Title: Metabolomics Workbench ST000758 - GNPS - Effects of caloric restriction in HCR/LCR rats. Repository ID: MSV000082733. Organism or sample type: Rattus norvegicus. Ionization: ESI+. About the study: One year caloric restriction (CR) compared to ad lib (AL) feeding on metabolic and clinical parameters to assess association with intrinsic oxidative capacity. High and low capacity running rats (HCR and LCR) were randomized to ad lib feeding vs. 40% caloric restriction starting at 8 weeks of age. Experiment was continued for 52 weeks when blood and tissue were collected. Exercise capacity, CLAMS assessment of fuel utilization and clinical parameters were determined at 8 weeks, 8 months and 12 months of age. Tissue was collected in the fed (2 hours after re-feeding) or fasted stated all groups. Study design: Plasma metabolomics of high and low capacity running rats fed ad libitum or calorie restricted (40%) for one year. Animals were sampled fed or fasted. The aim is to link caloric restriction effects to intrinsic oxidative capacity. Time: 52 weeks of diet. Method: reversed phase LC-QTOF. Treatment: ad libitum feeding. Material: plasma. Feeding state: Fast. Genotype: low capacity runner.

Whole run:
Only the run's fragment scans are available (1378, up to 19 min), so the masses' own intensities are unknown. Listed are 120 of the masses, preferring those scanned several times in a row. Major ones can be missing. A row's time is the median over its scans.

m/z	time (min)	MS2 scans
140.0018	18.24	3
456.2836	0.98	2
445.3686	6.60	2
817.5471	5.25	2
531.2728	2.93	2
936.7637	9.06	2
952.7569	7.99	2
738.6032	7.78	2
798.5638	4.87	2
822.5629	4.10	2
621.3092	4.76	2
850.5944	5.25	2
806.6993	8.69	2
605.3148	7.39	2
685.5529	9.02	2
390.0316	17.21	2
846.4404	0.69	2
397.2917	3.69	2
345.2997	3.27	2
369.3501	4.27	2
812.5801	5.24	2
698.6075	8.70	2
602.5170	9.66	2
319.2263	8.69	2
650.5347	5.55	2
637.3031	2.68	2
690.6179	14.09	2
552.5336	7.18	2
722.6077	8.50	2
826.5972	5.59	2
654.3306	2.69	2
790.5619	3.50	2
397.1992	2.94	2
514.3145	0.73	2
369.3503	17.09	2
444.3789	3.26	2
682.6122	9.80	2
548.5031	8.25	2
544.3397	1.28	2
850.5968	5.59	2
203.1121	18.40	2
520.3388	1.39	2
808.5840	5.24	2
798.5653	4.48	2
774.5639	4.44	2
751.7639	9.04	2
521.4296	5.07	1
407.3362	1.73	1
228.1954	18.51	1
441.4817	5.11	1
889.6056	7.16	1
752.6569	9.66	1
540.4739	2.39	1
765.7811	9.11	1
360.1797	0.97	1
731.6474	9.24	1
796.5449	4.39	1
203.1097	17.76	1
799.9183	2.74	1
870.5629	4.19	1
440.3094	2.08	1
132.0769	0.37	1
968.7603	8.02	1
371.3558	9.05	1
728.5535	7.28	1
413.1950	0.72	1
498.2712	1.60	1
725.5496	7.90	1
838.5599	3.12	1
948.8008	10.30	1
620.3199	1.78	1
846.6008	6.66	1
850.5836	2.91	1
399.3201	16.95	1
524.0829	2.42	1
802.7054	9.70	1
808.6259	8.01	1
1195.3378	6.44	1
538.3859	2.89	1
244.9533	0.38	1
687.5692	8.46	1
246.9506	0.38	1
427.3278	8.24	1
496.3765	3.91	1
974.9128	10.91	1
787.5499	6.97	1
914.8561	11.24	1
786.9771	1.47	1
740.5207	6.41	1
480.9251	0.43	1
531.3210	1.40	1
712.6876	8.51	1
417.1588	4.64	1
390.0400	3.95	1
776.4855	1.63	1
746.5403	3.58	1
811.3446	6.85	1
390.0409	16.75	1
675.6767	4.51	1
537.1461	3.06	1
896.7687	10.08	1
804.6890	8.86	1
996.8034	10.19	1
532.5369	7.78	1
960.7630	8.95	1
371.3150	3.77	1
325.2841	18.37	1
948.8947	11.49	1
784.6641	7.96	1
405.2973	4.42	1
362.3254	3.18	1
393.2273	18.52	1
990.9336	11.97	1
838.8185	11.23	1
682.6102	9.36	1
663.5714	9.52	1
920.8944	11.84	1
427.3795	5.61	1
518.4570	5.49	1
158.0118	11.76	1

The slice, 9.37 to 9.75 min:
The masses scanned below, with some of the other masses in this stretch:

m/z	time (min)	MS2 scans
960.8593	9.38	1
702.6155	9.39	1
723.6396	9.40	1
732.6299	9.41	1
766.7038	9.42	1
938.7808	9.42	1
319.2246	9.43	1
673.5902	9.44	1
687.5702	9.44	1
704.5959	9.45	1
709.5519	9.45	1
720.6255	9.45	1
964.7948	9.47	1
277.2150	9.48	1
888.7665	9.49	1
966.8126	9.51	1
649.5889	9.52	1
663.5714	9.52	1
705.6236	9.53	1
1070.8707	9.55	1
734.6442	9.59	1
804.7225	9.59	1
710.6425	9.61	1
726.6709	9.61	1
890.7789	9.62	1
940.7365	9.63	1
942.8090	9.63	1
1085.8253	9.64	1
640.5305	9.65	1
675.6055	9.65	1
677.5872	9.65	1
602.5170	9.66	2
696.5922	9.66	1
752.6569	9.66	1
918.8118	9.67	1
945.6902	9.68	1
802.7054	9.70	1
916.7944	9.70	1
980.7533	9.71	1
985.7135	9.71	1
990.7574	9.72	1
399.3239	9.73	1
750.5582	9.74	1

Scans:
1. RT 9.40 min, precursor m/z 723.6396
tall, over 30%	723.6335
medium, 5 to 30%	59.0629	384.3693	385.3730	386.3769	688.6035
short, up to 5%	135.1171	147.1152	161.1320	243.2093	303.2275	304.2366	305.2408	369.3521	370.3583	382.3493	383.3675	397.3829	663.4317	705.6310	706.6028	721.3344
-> Precursor loses H2O + NH3 to 688.6035. Small ions: 161.1320 C12H17+. Formula: undetermined. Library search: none.

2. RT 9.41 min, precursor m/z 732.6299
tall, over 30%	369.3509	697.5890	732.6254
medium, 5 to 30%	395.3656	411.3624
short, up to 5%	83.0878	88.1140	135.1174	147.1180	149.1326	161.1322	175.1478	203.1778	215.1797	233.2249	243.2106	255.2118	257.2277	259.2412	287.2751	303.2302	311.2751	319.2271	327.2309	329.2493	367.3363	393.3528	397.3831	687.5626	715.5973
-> A weak lead: CE 22:5;O, C49H78O3, [M+NH4]+. Confidence 0.68.
Fragment ions:
- 369.3509: C27H45+
- 395.3656: C29H47+
- 411.3624: C29H47O+
- 697.5890: C49H77O2+ (loss of H2O + NH3)
- 732.6254: precursor

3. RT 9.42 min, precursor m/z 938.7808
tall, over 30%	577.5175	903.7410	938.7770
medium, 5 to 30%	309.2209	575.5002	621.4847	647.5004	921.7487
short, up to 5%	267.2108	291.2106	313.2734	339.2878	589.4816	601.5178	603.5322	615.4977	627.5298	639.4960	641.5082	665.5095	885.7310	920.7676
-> Tentative composition C59H104NO7+.
Fragment ions:
- 309.2209: C22H29O+
- 577.5175: C37H69O4+
- 903.7410: C59H99O6+ (loss of H2O + NH3)
- 938.7770: precursor

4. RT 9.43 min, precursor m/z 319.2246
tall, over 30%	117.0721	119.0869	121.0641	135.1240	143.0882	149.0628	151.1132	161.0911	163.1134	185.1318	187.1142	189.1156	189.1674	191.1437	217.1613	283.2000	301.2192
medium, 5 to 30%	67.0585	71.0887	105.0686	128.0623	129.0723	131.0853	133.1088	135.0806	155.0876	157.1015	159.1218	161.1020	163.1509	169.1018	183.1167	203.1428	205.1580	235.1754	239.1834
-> Tentative composition C20H31O3+. This scan alone may not settle the call.

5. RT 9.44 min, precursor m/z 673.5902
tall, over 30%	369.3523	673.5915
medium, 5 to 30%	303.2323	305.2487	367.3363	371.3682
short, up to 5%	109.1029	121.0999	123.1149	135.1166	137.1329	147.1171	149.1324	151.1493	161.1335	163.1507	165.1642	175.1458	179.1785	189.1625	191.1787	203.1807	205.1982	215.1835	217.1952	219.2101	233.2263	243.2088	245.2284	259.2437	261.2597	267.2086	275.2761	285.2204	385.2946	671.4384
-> Likely the lipid CE 20:4 (C47H76O2, [M+H]+). This scan alone may not settle the call. Confidence 0.83.
Fragment ions:
- 161.1335: C12H17+
- 285.2204: C20H29O+
- 303.2323: C20H31O2+
- 305.2487: C20H33O2+
- 367.3363: C27H43+
- 369.3523: C27H45+
- 371.3682: C27H47+
- 673.5915: precursor

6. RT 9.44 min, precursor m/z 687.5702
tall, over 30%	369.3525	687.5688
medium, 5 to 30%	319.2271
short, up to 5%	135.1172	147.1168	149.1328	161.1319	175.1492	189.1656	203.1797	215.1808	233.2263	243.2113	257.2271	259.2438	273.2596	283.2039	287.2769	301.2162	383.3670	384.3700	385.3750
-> A weak lead: CE 20:5;O, C47H74O3, [M+H]+. This ion alone may not settle the call. Confidence 0.51.
Fragment ions:
- 301.2162: C20H29O2+
- 319.2271: C20H31O3+
- 369.3525: C27H45+
- 687.5688: precursor

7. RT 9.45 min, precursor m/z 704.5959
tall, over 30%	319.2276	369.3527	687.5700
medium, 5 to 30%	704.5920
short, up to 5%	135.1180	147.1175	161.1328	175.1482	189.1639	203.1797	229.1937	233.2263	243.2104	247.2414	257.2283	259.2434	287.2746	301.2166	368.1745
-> Comes out with scan 6, and together they fit one molecule, C47H74O3, as [M+H]+ there and [M+NH4]+ here. Likely the lipid CE 20:5;O (C47H74O3, [M+NH4]+). Confidence 0.88.
Fragment ions:
- 319.2276: C20H31O3+
- 369.3527: C27H45+
- 687.5700: C47H75O3+ (loss of NH3)
- 704.5920: precursor

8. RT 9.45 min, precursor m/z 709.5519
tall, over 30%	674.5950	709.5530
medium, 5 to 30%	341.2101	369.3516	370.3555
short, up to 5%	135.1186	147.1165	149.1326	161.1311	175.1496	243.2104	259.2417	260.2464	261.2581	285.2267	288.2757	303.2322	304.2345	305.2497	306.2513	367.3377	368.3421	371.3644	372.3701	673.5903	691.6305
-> Comes out with scan 7, and the two masses fit one molecule, C47H74O3, as [M+NH4]+ there and [M+Na]+ here. So this ion is probably C47H74NaO3+.
Fragment ions:
- 303.2322: C20H31O2+
- 305.2497: C20H33O2+
- 367.3377: C27H43+
- 709.5530: precursor

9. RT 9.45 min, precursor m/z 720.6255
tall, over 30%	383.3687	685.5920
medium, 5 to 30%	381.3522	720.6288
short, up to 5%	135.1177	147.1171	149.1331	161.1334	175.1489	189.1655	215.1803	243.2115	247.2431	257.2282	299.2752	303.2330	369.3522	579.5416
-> Ion C48H82NO3+, likely [M+NH4]+ of C48H78O3; structure open. Confidence 0.89. Class: Steroids and steroid derivatives.
Fragment ions:
- 303.2330: C20H31O2+
- 381.3522: C28H45+
- 383.3687: C28H47+
- 685.5920: C48H77O2+ (loss of H2O + NH3)
- 720.6288: precursor

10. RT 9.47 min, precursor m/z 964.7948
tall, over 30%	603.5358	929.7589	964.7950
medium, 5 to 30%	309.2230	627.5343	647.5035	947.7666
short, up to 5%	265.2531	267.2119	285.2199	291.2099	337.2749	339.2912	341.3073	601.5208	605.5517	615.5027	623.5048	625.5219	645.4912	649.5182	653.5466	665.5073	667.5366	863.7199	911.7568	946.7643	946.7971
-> Tentative composition C61H106NO7+.
Fragment ions:
- 309.2230: C22H29O+
- 601.5208: C39H69O4+
- 603.5358: C39H71O4+
- 625.5219: C41H69O4+
- 627.5343: C41H71O4+
- 647.5035: C43H67O4+
- 929.7589: C61H101O6+ (loss of H2O + NH3)
- 947.7666: C61H103O7+ (loss of NH3)
- 964.7950: precursor

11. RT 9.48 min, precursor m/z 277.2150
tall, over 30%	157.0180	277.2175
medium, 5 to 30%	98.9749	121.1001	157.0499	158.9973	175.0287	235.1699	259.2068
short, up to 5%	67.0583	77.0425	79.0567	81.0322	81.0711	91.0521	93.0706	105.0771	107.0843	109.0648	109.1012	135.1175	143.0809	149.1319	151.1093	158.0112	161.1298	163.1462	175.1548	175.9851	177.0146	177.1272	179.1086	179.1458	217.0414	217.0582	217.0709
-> Tentative composition C18H29O2+.

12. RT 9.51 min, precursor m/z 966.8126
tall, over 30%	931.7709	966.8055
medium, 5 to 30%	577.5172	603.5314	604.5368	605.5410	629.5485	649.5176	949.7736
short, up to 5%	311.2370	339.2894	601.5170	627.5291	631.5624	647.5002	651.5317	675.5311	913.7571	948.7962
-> Tentative composition C59H109NNaO7+. This ion alone may not settle the call. Confidence 0.63.
Fragment ions:
- 603.5314: C37H72NaO4+
- 649.5176: C41H70NaO4+
- 651.5317: C41H72NaO4+
- 966.8055: precursor

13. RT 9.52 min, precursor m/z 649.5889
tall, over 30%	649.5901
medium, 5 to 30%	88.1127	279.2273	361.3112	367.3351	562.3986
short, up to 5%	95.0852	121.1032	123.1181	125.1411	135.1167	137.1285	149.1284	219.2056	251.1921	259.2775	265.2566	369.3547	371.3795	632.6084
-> Small ions: 149.1284 C6H17N2O2+, 135.1167 C10H15+, 95.0852 C7H11+, 88.1127 C5H14N+. Formula: undetermined. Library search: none.

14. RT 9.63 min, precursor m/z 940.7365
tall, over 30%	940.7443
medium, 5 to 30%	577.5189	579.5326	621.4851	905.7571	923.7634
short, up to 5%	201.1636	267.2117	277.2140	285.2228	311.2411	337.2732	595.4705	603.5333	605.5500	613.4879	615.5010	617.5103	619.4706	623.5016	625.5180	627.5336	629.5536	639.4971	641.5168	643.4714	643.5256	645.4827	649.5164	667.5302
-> triacylglycerol; TG 58:12; C61H94O6; [M+NH4]+.
Fragment ions:
- 201.1636: C15H21+
- 267.2117: C20H27+
- 285.2228: C20H29O+
- 337.2732: C21H37O3+
- 577.5189: C37H69O4+
- 579.5326: C37H71O4+
- 595.4705: C39H63O4+
- 603.5333: C39H71O4+
- 605.5500: C39H73O4+
- 619.4706: C41H63O4+
- 621.4851: C41H65O4+
- 623.5016: C41H67O4+
- 629.5536: C41H73O4+
- 639.4971: C41H67O5+
- 641.5168: C41H69O5+
- 643.4714: C43H63O4+
- 649.5164: C43H69O4+
- 667.5302: C43H71O5+
- 940.7443: precursor

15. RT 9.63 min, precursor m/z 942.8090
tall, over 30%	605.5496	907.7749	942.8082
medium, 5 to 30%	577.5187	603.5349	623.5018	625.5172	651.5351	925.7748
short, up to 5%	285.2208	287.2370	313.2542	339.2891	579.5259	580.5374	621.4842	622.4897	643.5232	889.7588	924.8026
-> Tentative composition C59H108NO7+. Confidence 0.54.
Fragment ions:
- 577.5187: C37H69O4+
- 603.5349: C39H71O4+
- 605.5496: C39H73O4+
- 625.5172: C41H69O4+
- 907.7749: C59H103O6+ (loss of H2O + NH3)
- 942.8082: precursor

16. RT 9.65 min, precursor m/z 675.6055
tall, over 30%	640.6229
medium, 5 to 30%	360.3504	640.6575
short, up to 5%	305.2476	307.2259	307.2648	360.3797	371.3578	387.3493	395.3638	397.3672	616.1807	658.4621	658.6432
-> Tentative composition C47H79O2+. This scan alone may not settle the call. Some main peaks are unassigned, so the spectrum may be mixed.

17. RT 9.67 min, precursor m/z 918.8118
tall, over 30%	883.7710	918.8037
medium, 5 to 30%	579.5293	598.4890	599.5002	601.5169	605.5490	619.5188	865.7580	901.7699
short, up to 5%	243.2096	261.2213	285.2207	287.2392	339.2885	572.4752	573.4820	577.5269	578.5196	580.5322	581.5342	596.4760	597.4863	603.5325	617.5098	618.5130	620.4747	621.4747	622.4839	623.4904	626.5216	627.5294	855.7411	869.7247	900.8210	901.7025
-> Tentative composition C57H108NO7+.
Fragment ions:
- 261.2213: C18H29O+
- 601.5169: C39H69O4+
- 605.5490: C39H73O4+
- 618.5130: C38H68NO5+
- 883.7710: C57H103O6+ (loss of H2O + NH3)
- 918.8037: precursor

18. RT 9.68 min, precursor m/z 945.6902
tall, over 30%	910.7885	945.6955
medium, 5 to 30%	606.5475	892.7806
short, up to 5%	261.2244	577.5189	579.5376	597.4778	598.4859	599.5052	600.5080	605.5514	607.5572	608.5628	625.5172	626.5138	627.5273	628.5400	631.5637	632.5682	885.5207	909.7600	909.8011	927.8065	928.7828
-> Comes out with scan 14, and the two masses fit one molecule, C61H94O6, as [M+NH4]+ there and [M+Na]+ here. So this ion is probably C61H94NaO6+.

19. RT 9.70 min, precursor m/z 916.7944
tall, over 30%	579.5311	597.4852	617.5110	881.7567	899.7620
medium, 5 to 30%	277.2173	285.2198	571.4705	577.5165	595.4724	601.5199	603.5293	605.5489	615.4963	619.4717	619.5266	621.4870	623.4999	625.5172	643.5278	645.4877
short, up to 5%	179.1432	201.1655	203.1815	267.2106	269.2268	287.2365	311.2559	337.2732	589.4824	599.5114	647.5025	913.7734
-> Composition C57H106NO7+; not identified further.

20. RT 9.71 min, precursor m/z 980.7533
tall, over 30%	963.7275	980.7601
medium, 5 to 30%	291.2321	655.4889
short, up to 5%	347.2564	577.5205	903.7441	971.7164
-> Tentative composition C58H103NNaO9+. This ion alone may not settle the call. Confidence 0.59.
Fragment ions:
- 291.2321: C19H31O2+
- 655.4889: C39H68NaO6+
- 963.7275: C58H100NaO9+ (loss of NH3)
- 980.7601: precursor

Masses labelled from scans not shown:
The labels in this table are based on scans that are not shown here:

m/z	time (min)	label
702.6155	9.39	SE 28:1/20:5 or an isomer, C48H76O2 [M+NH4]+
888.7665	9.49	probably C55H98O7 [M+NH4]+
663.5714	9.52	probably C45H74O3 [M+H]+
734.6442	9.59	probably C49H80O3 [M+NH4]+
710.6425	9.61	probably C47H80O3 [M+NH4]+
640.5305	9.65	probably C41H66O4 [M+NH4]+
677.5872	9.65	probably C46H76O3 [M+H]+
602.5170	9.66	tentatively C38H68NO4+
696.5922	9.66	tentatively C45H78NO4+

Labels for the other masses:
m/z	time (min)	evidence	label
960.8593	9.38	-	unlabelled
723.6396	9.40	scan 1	unlabelled
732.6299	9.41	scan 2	tentatively CE 22:5;O, C49H78O3 [M+NH4]+
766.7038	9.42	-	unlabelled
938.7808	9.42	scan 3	tentatively C59H104NO7+
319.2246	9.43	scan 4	tentatively C20H31O3+
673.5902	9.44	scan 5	likely CE 20:4, C47H76O2 [M+H]+
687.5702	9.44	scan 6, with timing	probably [M+H]+ of the molecule that gives 704.5959 (likely CE 20:5;O)
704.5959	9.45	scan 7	likely CE 20:5;O, C47H74O3 [M+NH4]+
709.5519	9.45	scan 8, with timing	probably [M+Na]+ of the molecule that gives 704.5959 (likely CE 20:5;O)
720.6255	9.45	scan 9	probably C48H78O3 [M+NH4]+
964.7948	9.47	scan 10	tentatively C61H106NO7+
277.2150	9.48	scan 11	tentatively C18H29O2+
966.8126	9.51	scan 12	tentatively C59H109NNaO7+
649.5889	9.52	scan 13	unlabelled
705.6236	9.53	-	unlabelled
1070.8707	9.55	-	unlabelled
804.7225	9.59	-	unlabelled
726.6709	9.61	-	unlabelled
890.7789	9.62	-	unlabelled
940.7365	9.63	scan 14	TG 58:12, C61H94O6 [M+NH4]+
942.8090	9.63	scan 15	tentatively C59H108NO7+
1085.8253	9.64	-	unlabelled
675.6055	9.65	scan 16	tentatively C47H79O2+ (the spectrum may be mixed)
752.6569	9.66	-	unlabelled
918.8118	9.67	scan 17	tentatively C57H108NO7+
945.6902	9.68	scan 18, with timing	probably [M+Na]+ of the molecule that gives 940.7365 (TG 58:12)
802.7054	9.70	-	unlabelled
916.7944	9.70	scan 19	probably C57H106NO7+
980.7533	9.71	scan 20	tentatively C58H103NNaO9+
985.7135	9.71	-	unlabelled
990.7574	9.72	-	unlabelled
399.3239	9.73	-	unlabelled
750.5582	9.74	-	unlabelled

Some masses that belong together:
- At 9.45 min, 3 masses probably come from one molecule, likely CE 20:5;O (C47H74O3): 704.5959 [M+NH4]+, 687.5702 [M+H]+ and 709.5519 [M+Na]+.
- At 9.63 min, 2 masses probably come from one molecule, TG 58:12 (C61H94O6): 940.7365 [M+NH4]+ and 945.6902 [M+Na]+.